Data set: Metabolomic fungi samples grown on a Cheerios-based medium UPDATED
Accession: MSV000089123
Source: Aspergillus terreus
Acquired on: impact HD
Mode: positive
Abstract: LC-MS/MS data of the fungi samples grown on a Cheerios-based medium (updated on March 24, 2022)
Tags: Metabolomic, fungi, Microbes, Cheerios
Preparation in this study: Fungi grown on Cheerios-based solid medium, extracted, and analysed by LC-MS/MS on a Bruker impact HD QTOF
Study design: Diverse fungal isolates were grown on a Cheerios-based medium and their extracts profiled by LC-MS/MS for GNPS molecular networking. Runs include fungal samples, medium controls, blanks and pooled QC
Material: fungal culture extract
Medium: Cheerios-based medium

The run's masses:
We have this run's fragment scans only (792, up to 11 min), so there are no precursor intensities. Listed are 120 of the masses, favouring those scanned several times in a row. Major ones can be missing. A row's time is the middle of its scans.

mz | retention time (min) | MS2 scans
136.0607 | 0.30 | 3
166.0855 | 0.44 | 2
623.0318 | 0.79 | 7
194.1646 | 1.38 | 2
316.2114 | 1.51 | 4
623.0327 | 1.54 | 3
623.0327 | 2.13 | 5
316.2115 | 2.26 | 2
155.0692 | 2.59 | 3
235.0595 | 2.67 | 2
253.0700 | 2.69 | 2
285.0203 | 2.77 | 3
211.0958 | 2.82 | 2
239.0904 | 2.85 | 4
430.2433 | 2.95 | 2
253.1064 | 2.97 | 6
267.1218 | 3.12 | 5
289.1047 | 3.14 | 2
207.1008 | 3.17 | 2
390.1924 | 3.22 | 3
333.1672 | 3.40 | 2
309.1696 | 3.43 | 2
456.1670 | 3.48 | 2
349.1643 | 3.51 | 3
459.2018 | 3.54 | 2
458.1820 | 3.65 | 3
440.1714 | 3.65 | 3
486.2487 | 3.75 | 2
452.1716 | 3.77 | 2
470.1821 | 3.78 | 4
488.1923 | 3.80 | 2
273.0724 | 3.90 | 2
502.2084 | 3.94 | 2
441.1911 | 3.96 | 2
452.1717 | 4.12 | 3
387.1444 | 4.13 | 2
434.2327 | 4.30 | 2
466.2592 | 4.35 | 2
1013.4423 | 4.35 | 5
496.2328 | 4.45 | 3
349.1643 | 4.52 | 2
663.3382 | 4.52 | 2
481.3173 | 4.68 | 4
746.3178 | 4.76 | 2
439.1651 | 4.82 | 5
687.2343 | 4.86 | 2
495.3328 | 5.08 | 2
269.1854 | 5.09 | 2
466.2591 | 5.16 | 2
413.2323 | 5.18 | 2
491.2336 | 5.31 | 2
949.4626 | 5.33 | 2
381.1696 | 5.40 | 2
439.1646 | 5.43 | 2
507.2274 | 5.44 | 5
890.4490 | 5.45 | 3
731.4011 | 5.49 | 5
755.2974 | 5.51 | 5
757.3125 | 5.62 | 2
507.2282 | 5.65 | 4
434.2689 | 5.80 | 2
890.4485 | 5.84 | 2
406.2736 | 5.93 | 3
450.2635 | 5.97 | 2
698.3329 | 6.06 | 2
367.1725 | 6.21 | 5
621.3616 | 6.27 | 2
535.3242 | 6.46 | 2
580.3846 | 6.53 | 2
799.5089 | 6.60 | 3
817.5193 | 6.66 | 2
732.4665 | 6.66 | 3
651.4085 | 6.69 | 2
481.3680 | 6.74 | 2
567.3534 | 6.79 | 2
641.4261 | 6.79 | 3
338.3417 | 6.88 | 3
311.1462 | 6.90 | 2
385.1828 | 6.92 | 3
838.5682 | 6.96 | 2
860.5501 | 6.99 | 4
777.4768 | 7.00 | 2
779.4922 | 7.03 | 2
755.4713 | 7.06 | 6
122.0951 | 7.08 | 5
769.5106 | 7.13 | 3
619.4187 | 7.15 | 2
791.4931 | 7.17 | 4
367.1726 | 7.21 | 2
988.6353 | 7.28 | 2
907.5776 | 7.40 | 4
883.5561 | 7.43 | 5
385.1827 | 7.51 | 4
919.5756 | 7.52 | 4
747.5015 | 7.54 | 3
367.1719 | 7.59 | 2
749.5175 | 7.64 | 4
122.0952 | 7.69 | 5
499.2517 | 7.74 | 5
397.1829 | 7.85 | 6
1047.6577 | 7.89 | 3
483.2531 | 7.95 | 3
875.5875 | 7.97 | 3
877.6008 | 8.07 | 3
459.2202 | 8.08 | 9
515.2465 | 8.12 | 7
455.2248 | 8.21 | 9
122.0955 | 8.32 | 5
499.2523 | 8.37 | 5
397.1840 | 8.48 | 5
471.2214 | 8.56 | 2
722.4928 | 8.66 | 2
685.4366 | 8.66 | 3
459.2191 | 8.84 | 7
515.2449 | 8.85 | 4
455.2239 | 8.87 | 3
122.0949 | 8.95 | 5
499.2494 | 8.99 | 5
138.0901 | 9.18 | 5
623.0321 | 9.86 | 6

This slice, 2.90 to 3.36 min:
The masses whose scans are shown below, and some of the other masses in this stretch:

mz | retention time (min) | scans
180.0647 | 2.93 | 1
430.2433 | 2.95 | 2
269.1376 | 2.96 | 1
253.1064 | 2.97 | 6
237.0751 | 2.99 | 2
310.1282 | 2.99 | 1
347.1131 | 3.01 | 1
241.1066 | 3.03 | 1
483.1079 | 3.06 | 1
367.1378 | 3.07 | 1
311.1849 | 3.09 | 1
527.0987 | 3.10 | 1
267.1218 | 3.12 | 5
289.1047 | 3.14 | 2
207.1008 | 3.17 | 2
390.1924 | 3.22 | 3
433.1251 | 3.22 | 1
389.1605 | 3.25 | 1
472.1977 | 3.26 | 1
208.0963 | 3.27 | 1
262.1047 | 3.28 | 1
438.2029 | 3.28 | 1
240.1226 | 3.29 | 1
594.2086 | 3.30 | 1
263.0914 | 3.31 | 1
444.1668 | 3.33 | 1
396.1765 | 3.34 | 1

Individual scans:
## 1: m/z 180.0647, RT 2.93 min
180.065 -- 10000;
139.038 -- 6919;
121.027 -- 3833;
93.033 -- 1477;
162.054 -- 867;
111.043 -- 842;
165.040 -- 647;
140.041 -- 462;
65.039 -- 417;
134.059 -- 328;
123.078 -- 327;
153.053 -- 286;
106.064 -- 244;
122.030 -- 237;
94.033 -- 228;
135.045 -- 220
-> The ion is C9H10NO3+. Estimated probability 0.99.
Peak assignments:
- 180.065 = C9H10NO3+ precursor
- 162.054 = C9H8NO2+ loss of H2O
- 153.053 = C8H9O3+ loss of HCN
- 139.038 = C7H7O3+ loss of C2H3N
- 134.059 = C8H8NO+ loss of CH2O2
- 121.027 = C7H5O2+ loss of C2H5NO
- 111.043 = C6H7O2+ loss of C3H3NO
- 93.033 = C6H5O+ loss of C3H5NO2
- 65.039 = C5H5+

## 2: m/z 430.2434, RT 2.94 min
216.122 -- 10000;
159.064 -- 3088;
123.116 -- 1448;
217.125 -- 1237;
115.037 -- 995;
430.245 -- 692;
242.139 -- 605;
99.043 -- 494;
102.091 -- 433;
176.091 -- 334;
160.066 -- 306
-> Likely COC(=O)CCC(=O)OCCN1C(C)(C)CC(OC(=O)CCC(=O)OC)CC1(C)C (C21H35NO8, [M+H]+). Estimated probability 0.78.
Candidates for C21H35NO8 [M+H]+, with the chance of each:
- COC(=O)CCC(=O)OCCN1C(C)(C)CC(OC(=O)CCC(=O)OC)CC1(C)C 78%
- something else 22%
Peak assignments:
- 430.245 = C21H36NO8+ precursor
- 242.139 = C12H20NO4+
- 216.122 = C10H18NO4+
- 159.064 = C7H11O4+ (piece *CCOC(=O)CCC(=O)OC)
- 123.116 = C9H15+
- 115.037 = C5H7O3+ (piece *C(=O)CCC(=O)OC)
- 102.091 = C5H12NO+
- 99.043 = C5H7O2+

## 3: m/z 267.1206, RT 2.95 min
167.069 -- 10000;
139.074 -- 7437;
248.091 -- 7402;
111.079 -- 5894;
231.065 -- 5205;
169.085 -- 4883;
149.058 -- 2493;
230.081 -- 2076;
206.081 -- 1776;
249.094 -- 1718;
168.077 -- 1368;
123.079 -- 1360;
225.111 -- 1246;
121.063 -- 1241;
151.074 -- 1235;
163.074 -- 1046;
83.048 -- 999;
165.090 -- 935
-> Likely formula C14H18O5 ([M+H]+, ion C14H19O5+). Estimated probability 0.94.
Candidates for C14H18O5 [M+H]+, with the chance of each:
- CC(=O)C(C)C(=O)C(C)c1oc(=O)c(C)c(O)c1C (in silico) 15%
- something else 85%
Peak assignments:
- 225.111 = C12H17O4+ loss of C2H2O
- 169.085 = C9H13O3+ loss of C5H6O2
- 168.077 = C9H12O3+•
- 167.069 = C9H11O3+
- 165.090 = C10H13O2+
- 163.074 = C10H11O2+
- 151.074 = C9H11O2+
- 149.058 = C9H9O2+
- 139.074 = C8H11O2+
- 123.079 = C8H11O+
- 121.063 = C8H9O+
- 111.079 = C7H11O+
- 83.048 = C5H7O+

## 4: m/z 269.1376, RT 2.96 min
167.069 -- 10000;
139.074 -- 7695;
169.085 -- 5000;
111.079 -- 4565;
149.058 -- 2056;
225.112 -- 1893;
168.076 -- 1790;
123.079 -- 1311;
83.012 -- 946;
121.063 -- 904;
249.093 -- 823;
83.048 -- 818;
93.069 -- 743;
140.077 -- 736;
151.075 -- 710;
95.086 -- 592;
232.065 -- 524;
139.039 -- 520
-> Likely formula C14H20O5 ([M+H]+, ion C14H21O5+). Estimated probability 0.95.
Candidates for C14H20O5 [M+H]+, with the chance of each:
- Cc1c(C(C)C(=O)C(C)C(C)O)oc(=O)c(C)c1O (in silico) 15%
- something else 85%
Peak assignments:
- 225.112 = C12H17O4+ loss of C2H4O
- 169.085 = C9H13O3+
- 168.076 = C9H12O3+•
- 167.069 = C9H11O3+
- 151.075 = C9H11O2+
- 149.058 = C9H9O2+
- 139.074 = C8H11O2+
- 139.039 = C7H7O3+
- 111.079 = C7H11O+
- 95.086 = C7H11+
- 93.069 = C7H9+
- 83.048 = C5H7O+
- 83.012 = C4H3O2+

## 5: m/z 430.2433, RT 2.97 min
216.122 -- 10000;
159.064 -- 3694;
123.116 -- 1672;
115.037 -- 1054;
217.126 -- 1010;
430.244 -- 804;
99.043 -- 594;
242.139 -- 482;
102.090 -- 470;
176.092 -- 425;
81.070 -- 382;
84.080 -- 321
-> Likely COC(=O)CCC(=O)OCCN1C(C)(C)CC(OC(=O)CCC(=O)OC)CC1(C)C (C21H35NO8, [M+H]+). Estimated probability 0.78.
Candidates for C21H35NO8 [M+H]+, with the chance of each:
- COC(=O)CCC(=O)OCCN1C(C)(C)CC(OC(=O)CCC(=O)OC)CC1(C)C 78%
- something else 22%
Peak assignments:
- 430.244 = C21H36NO8+ precursor
- 242.139 = C12H20NO4+
- 216.122 = C10H18NO4+
- 176.092 = C7H14NO4+
- 159.064 = C7H11O4+ (piece *CCOC(=O)CCC(=O)OC)
- 123.116 = C9H15+
- 115.037 = C5H7O3+ (piece *C(=O)CCC(=O)OC)
- 102.090 = C5H12NO+
- 99.043 = C5H7O2+

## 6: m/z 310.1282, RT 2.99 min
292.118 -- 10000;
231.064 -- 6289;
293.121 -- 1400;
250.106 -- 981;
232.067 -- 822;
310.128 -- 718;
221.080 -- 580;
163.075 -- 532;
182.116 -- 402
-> Likely formula C15H19NO6 ([M+H]+, ion C15H20NO6+). Estimated probability 0.90.
Peak assignments:
- 310.128 = C15H20NO6+ precursor
- 292.118 = C15H18NO5+ loss of H2O
- 250.106 = C13H16NO4+ loss of C2H4O2
- 231.064 = C13H11O4+
- 221.080 = C12H13O4+ loss of C3H7NO2
- 182.116 = C10H16NO2+
- 163.075 = C10H11O2+

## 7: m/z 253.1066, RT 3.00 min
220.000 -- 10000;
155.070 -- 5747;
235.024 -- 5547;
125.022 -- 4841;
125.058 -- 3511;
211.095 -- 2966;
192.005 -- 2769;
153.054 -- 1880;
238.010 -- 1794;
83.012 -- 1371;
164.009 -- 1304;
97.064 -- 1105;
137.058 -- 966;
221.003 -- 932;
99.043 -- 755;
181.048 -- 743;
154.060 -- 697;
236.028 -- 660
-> Likely formula C13H16O5 ([M+H]+, ion C13H17O5+). Estimated probability 0.78.
Peak assignments:
- 211.095 = C11H15O4+ loss of C2H2O
- 181.048 = C9H9O4+ loss of C4H8O
- 155.070 = C8H11O3+ loss of C5H6O2
- 153.054 = C8H9O3+
- 137.058 = C8H9O2+
- 125.058 = C7H9O2+
- 125.022 = C6H5O3+
- 99.043 = C5H7O2+
- 97.064 = C6H9O+
- 83.012 = C4H3O2+

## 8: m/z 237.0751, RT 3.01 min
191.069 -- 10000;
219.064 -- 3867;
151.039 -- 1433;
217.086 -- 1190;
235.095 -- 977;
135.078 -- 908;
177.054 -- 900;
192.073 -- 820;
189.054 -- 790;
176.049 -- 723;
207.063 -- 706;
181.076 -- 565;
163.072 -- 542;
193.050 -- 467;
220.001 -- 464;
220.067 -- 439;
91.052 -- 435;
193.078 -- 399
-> Likely formula C12H12O5 ([M+H]+, ion C12H13O5+). Estimated probability 0.81.
Candidates for C12H12O5 [M+H]+, with the chance of each:
- Radicinin, CC=Cc1cc2c(c(=O)o1)C(=O)C(O)C(C)O2 25%
- Tubakialactone A, COc1cc(O)c2c(=O)oc(CO)c(C)c2c1 11%
- 2-(7-methoxy-4-oxo-2,3-dihydrochromen-3-yl)acetic acid, COc1ccc2c(c1)OCC(CC(=O)O)C2=O 5%
- something else 59%
Peak assignments:
- 219.064 = C12H11O4+ loss of H2O
- 193.050 = C10H9O4+ loss of C2H4O
- 191.069 = C11H11O3+ loss of CH2O2
- 189.054 = C11H9O3+ loss of CH4O2
- 177.054 = C10H9O3+ loss of C2H4O2
- 151.039 = C8H7O3+ loss of C4H6O2

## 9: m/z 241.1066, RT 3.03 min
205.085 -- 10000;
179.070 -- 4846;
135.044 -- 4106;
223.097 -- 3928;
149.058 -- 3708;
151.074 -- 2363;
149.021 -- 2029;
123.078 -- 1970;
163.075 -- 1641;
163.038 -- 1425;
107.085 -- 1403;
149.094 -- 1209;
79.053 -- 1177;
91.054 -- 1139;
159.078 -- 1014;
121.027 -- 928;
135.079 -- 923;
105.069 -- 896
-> Likely formula C12H16O5 ([M+H]+, ion C12H17O5+). Estimated probability 1.00.
Candidates for C12H16O5 [M+H]+, with the chance of each:
- CMPF, CCCc1oc(CCC(=O)O)c(C(=O)O)c1C 17%
- something else 83%
Peak assignments:
- 223.097 = C12H15O4+ loss of H2O
- 205.085 = C12H13O3+ loss of 2 H2O
- 179.070 = C10H11O3+ loss of C2H6O2
- 163.075 = C10H11O2+ loss of C2H6O3
- 163.038 = C9H7O3+
- 151.074 = C9H11O2+ loss of C3H6O3
- 149.058 = C9H9O2+ loss of C3H8O3
- 135.079 = C9H11O+
- 135.044 = C8H7O2+
- 121.027 = C7H5O2+
- 107.085 = C8H11+
- 105.069 = C8H9+
- 91.054 = C7H7+
- 79.053 = C6H7+

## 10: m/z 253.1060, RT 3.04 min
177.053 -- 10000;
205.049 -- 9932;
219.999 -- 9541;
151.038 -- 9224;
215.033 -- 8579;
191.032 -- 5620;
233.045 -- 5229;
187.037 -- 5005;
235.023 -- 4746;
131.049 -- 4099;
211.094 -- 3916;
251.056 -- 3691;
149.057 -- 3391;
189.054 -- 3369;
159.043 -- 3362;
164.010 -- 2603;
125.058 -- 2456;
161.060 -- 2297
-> Likely formula C13H16O5 ([M+H]+, ion C13H17O5+). Estimated probability 0.78.
Peak assignments:
- 211.094 = C11H15O4+ loss of C2H2O
- 205.049 = C11H9O4+
- 191.032 = C10H7O4+
- 189.054 = C11H9O3+
- 187.037 = C11H7O3+
- 177.053 = C10H9O3+ loss of C3H8O2
- 161.060 = C10H9O2+ loss of C3H8O3
- 159.043 = C10H7O2+
- 151.038 = C8H7O3+
- 131.049 = C9H7O+
- 125.058 = C7H9O2+

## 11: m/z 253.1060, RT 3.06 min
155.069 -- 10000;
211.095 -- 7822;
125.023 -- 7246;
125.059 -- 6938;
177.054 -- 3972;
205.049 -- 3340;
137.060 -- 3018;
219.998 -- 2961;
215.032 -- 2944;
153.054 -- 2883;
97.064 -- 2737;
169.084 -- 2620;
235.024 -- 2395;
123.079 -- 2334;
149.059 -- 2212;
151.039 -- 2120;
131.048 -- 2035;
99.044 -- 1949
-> Likely formula C13H16O5 ([M+H]+, ion C13H17O5+). Estimated probability 0.76.
Peak assignments:
- 211.095 = C11H15O4+ loss of C2H2O
- 205.049 = C11H9O4+
- 177.054 = C10H9O3+ loss of C3H8O2
- 169.084 = C9H13O3+ loss of C4H4O2
- 155.069 = C8H11O3+ loss of C5H6O2
- 153.054 = C8H9O3+
- 151.039 = C8H7O3+
- 149.059 = C9H9O2+
- 137.060 = C8H9O2+
- 131.048 = C9H7O+
- 125.059 = C7H9O2+
- 125.023 = C6H5O3+
- 123.079 = C8H11O+
- 99.044 = C5H7O2+
- 97.064 = C6H9O+

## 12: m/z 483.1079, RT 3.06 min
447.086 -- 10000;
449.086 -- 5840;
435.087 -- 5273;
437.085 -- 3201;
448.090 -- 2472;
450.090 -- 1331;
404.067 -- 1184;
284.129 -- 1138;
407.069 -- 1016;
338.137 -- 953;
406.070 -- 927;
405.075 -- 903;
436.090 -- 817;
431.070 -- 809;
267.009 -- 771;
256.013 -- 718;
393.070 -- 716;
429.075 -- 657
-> Neutral losses: 2 H2O to 447.086. Candidate ion formulas, none certain: C24H18F3N4O2S+ 0.22. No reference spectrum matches.

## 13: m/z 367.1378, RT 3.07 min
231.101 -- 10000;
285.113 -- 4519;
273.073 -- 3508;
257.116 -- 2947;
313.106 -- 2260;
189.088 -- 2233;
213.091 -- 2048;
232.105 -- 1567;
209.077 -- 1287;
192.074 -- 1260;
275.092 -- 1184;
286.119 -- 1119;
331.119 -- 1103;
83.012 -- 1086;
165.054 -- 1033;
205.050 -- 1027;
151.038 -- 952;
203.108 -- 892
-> Ion formula probably C18H23O8+. Estimated probability 0.80.
Peak assignments:
- 313.106 = C18H17O5+ loss of 3 H2O
- 275.092 = C15H15O5+ loss of C3H8O3
- 273.073 = C15H13O5+
- 257.116 = C16H17O3+
- 231.101 = C14H15O3+
- 213.091 = C14H13O2+
- 205.050 = C11H9O4+
- 165.054 = C9H9O3+
- 151.038 = C8H7O3+
- 83.012 = C4H3O2+

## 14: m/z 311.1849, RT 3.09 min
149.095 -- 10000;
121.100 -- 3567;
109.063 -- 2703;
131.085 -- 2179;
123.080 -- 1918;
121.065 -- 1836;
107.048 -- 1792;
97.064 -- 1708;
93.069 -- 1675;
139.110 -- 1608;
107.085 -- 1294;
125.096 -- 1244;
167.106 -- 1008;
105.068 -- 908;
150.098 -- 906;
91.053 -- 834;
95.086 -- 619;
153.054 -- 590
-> Likely formula C17H26O5 ([M+H]+, ion C17H27O5+). Estimated probability 0.77.
Peak assignments:
- 167.106 = C10H15O2+
- 153.054 = C8H9O3+
- 149.095 = C10H13O+
- 139.110 = C9H15O+
- 131.085 = C10H11+
- 125.096 = C8H13O+
- 123.080 = C8H11O+
- 121.100 = C9H13+
- 121.065 = C8H9O+
- 109.063 = C7H9O+
- 107.085 = C8H11+
- 107.048 = C7H7O+
- 105.068 = C8H9+
- 97.064 = C6H9O+
- 95.086 = C7H11+
- 93.069 = C7H9+
- 91.053 = C7H7+

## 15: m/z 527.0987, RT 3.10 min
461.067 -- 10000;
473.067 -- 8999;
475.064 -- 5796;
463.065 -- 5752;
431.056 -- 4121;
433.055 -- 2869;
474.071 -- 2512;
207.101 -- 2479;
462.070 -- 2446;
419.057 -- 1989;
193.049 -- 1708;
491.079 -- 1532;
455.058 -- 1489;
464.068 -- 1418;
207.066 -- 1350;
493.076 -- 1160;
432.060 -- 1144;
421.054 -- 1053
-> Neutral losses: 2 H2O to 491.079, 3 H2O to 473.067. Candidate ion formulas, none certain: C17H23N2O17+ 0.16. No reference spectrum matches.

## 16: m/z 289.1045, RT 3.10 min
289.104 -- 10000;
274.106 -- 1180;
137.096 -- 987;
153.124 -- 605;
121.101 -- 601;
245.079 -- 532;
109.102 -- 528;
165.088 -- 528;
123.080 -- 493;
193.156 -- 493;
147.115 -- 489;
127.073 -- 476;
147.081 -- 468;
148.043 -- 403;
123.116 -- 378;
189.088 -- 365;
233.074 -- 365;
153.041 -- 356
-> Appears at about the same time as scan 3, and the two masses fit one molecule, C14H18O5, as [M+H]+ there and [M+Na]+ here. That would make the ion C14H18NaO5+.
Peak assignments:
- 289.104 = C14H18NaO5+ precursor
- 189.088 = C10H14NaO2+
- 165.088 = C8H14NaO2+
- 147.081 = C10H11O+
- 137.096 = C9H13O+
- 127.073 = C5H12NaO2+
- 123.116 = C9H15+
- 123.080 = C8H11O+
- 121.101 = C9H13+
- 109.102 = C8H13+

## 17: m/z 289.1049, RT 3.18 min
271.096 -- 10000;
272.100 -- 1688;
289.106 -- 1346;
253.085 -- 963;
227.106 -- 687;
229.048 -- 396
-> This mass peaks at the same time as that of scan 3, and together they fit one molecule, C14H18O5, as [M+H]+ there and [M+Na]+ here. The ion is then C14H18NaO5+.

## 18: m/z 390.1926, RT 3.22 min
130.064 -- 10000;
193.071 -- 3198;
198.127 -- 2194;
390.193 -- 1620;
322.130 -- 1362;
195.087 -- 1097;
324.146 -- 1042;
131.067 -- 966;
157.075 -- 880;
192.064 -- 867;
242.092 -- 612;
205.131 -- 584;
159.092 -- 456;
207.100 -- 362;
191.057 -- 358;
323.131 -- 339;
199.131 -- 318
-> Likely formula C22H23N5O2 ([M+H]+, ion C22H24N5O2+). Estimated probability 0.92.
Candidates for C22H23N5O2 [M+H]+, with the chance of each:
- Roquefortine C, C=CC(C)(C)C12CC3C(O)=NC(=Cc4cnc[nH]4)C(=O)N3C1Nc1ccccc12 34%
- CC(C)=CCn1cc(CC2NC(=O)C(=Cc3cnc[nH]3)NC2=O)c2ccccc21 10%
- something else 56%
Peak assignments:
- 390.193 = C22H24N5O2+ precursor
- 322.130 = C17H16N5O2+ loss of C5H8
- 242.092 = C13H12N3O2+
- 198.127 = C14H16N+
- 195.087 = C8H11N4O2+
- 193.071 = C8H9N4O2+
- 159.092 = C10H11N2+
- 157.075 = C10H9N2+
- 130.064 = C9H8N+

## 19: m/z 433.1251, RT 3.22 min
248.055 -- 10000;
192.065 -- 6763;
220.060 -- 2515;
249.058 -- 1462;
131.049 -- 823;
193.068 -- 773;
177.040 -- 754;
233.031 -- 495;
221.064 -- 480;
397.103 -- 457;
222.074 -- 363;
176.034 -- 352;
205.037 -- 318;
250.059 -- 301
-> Tentatively Trichodermamide A, COc1ccc2cc(NC(=O)C3=NOC4C(O)C=CC(O)C4(O)C3)c(=O)oc2c1OC or a related isomer (C20H20N2O9, [M+H]+). Estimated probability 0.58.
Candidates for C20H20N2O9 [M+H]+, with the chance of each:
- Trichodermamide A, COc1ccc2cc(NC(=O)C3=NOC4C(O)C=CC(O)C4(O)C3)c(=O)oc2c1OC 16%
- COc1ccc2cc(OC(=O)C3=NOC4C(O)C=CC(O)C4(O)C3)c(=O)[nH]c2c1OC 13%
- something else 71%
Peak assignments:
- 397.103 = C20H17N2O7+ loss of 2 H2O
- 248.055 = C12H10NO5+
- 220.060 = C11H10NO4+
- 192.065 = C10H10NO3+
- 131.049 = C9H7O+

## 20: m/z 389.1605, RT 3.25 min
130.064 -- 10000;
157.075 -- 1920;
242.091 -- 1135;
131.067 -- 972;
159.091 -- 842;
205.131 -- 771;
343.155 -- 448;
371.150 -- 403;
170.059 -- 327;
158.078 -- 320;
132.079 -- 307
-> Likely formula C22H20N4O3 ([M+H]+, ion C22H21N4O3+). Estimated probability 0.85.
Candidates for C22H20N4O3 [M+H]+, with the chance of each:
- O=C1NC(Cc2c[nH]c3ccccc23)C(=O)N2C1CC1(O)c3ccccc3NC21 39%
- something else 61%
Peak assignments:
- 371.150 = C22H19N4O2+ loss of H2O
- 343.155 = C21H19N4O+ loss of CH2O2
- 242.091 = C13H12N3O2+
- 159.091 = C10H11N2+
- 157.075 = C10H9N2+
- 130.064 = C9H8N+

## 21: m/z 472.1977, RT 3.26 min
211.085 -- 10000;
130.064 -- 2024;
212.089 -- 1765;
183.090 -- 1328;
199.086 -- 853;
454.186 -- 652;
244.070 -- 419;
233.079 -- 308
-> Ion formula probably C26H31KN3O3+. Another ion of the same compound would help confirm this. Estimated probability 0.58.
Peak assignments:
- 454.186 = C26H29KN3O2+ loss of H2O
- 244.070 = C12H10N3O3+
- 211.085 = C13H11N2O+
- 199.086 = C12H11N2O+
- 183.090 = C12H11N2+
- 130.064 = C9H8N+

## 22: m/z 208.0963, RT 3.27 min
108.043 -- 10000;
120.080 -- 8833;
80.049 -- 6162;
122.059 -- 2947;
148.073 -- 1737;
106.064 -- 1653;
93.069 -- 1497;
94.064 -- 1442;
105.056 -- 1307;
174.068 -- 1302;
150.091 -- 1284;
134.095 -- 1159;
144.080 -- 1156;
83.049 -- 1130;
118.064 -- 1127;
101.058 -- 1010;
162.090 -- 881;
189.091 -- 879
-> The ion is C11H14NO3+. Estimated probability 0.98.
Peak assignments:
- 174.068 = C11H10O2+•
- 162.090 = C10H12NO+ loss of CH2O2
- 150.091 = C9H12NO+ loss of C2H2O2
- 144.080 = C10H10N+ loss of CH2O2 + H2O
- 134.095 = C9H12N+ loss of C2H2O3
- 122.059 = C7H8NO+ loss of C4H6O2
- 120.080 = C8H10N+ loss of C3H4O3
- 118.064 = C8H8N+ loss of C3H6O3
- 108.043 = C6H6NO+
- 106.064 = C7H8N+
- 105.056 = C7H7N+•
- 101.058 = C5H9O2+
- 94.064 = C6H8N+
- 93.069 = C7H9+
- 83.049 = C5H7O+
- 80.049 = C5H6N+

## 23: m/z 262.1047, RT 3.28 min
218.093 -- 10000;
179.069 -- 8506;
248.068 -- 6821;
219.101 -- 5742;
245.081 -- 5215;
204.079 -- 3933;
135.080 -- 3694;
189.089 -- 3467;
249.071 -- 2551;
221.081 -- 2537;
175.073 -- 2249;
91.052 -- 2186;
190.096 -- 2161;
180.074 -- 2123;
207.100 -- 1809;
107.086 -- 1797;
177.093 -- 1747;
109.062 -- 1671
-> Ion formula probably C14H16NO4+. A better scan would help confirm this. Estimated probability 0.59.
Peak assignments:
- 245.081 = C14H13O4+ loss of NH3
- 221.081 = C12H13O4+ loss of C2H3N
- 219.101 = C13H15O3+ loss of HNCO
- 218.093 = C13H14O3+•
- 207.100 = C12H15O3+ loss of C2HNO
- 189.089 = C12H13O2+ loss of C2H3NO2
- 179.069 = C10H11O3+ loss of C4H5NO
- 135.080 = C9H11O+
- 107.086 = C8H11+

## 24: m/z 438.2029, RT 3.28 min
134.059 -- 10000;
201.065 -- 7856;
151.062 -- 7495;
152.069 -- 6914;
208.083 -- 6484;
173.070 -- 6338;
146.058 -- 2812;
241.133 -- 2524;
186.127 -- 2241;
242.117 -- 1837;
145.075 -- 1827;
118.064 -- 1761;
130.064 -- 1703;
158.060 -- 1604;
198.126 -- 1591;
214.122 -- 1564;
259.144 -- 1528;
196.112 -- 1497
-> Candidate ion formulas, none certain: C24H28N3O5+ 0.23. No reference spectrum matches.

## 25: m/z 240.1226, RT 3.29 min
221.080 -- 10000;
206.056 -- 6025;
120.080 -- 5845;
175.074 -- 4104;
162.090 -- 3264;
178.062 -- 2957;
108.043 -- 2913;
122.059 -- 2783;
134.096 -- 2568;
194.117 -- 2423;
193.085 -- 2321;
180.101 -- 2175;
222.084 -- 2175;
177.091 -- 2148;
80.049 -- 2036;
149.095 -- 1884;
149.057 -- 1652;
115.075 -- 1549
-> Ion formula probably C12H18NO4+. Estimated probability 0.69.
Peak assignments:
- 194.117 = C11H16NO2+ loss of CH2O2
- 193.085 = C11H13O3+ loss of CH5NO
- 180.101 = C10H14NO2+ loss of C2H4O2
- 178.062 = C10H10O3+•
- 177.091 = C11H13O2+ loss of CH5NO2
- 175.074 = C11H11O2+
- 162.090 = C10H12NO+ loss of C2H6O3
- 149.095 = C10H13O+ loss of C2H5NO3
- 134.096 = C9H12N+
- 122.059 = C7H8NO+
- 120.080 = C8H10N+
- 115.075 = C6H11O2+
- 108.043 = C6H6NO+
- 80.049 = C5H6N+

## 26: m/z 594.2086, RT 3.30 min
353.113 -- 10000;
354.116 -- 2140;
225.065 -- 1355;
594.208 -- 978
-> Candidate ion formulas, none certain: C28H37NO11P+ 0.09. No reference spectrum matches.

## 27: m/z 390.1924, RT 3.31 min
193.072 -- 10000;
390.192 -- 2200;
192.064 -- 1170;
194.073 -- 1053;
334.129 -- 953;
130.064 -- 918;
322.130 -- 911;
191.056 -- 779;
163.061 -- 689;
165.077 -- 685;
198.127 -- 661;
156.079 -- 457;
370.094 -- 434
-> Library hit: Roquefortine C; C22H23N5O2; [M+H]+; C=CC(C)(C)C12CC3C(O)=NC(=Cc4cnc[nH]4)C(=O)N3C1Nc1ccccc12. Ambiguous: C=CC(C)(C)C12Cc3c(O)nc(Cc4c[nH]cn4)c(=O)n3C1Nc1ccccc12 fits too.
Peak assignments:
- 390.192 = C22H24N5O2+ precursor
- 334.129 = C18H16N5O2+ loss of C4H8
- 322.130 = C17H16N5O2+ loss of C5H8
- 198.127 = C14H16N+
- 193.072 = C8H9N4O2+
- 192.064 = C8H8N4O2+•
- 191.056 = C8H7N4O2+
- 165.077 = C7H9N4O+
- 163.061 = C7H7N4O+
- 130.064 = C9H8N+

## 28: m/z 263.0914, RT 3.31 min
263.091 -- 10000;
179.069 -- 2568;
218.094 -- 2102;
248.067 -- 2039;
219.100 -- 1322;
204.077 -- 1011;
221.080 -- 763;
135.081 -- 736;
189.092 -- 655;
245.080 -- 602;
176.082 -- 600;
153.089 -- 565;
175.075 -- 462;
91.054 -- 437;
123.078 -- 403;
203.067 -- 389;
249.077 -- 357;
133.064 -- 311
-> The ion is C14H15O5+. Estimated probability 1.00.
Peak assignments:
- 263.091 = C14H15O5+ precursor
- 248.067 = C13H12O5+•
- 245.080 = C14H13O4+ loss of H2O
- 221.080 = C12H13O4+ loss of C2H2O
- 219.100 = C13H15O3+ loss of CO2
- 218.094 = C13H14O3+•
- 204.077 = C12H12O3+•
- 179.069 = C10H11O3+ loss of C4H4O2
- 176.082 = C11H12O2+•
- 175.075 = C11H11O2+ loss of C3H4O3
- 135.081 = C9H11O+
- 133.064 = C9H9O+
- 91.054 = C7H7+

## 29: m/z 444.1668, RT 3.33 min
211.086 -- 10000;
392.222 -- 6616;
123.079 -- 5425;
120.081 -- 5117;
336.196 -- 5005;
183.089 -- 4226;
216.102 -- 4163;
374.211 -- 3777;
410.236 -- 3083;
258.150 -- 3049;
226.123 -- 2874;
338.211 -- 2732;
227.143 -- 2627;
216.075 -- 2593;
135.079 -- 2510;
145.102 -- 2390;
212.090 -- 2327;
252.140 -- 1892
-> Low-mass fragments fit 145.102 C11H13+, 120.081 C8H10N+. Often a marker: 120.081 (phenylalanine immonium); isomers are possible. Formula: undetermined. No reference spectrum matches.

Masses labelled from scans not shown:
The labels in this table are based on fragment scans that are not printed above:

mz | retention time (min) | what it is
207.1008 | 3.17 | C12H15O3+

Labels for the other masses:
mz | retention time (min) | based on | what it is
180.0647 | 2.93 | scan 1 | C9H10NO3+
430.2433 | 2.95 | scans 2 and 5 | likely COC(=O)CCC(=O)OCCN1C(C)(C)CC(OC(=O)CCC(=O)OC)CC1(C)C, C21H35NO8 [M+H]+, usually a lab contaminant
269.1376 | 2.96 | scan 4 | probably C14H20O5 [M+H]+
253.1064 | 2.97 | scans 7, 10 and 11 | probably C13H16O5 [M+H]+
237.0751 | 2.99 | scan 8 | probably C12H12O5 [M+H]+
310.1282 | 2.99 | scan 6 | probably C15H19NO6 [M+H]+
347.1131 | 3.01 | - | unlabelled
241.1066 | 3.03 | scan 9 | probably C12H16O5 [M+H]+
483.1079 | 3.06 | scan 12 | unlabelled
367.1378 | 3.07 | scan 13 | tentatively C18H23O8+
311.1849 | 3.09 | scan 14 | probably C17H26O5 [M+H]+
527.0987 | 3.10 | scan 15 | unlabelled
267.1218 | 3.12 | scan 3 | probably C14H18O5 [M+H]+
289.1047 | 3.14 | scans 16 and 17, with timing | probably [M+Na]+ of the molecule that gives 267.1218 (C14H18O5)
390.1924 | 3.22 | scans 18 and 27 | putatively Roquefortine C or an isomer, C22H23N5O2 [M+H]+
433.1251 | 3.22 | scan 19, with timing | tentatively Trichodermamide A or an isomer, C20H20N2O9 [M+H]+, though it may just be [M+2Na-H]+ of the molecule that gives 389.1605 (C22H20N4O3)
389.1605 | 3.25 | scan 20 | probably C22H20N4O3 [M+H]+
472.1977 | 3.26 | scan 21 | tentatively C26H31KN3O3+
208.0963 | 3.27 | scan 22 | C11H14NO3+
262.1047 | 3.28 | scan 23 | tentatively C14H16NO4+
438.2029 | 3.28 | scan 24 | unlabelled
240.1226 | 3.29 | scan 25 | tentatively C12H18NO4+
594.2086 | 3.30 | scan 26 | unlabelled
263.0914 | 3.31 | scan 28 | C14H15O5+
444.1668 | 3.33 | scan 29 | unlabelled
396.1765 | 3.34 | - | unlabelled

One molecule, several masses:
- At 3.12 min, 2 masses probably come from one molecule, C14H18O5: 267.1218 [M+H]+ and 289.1047 [M+Na]+.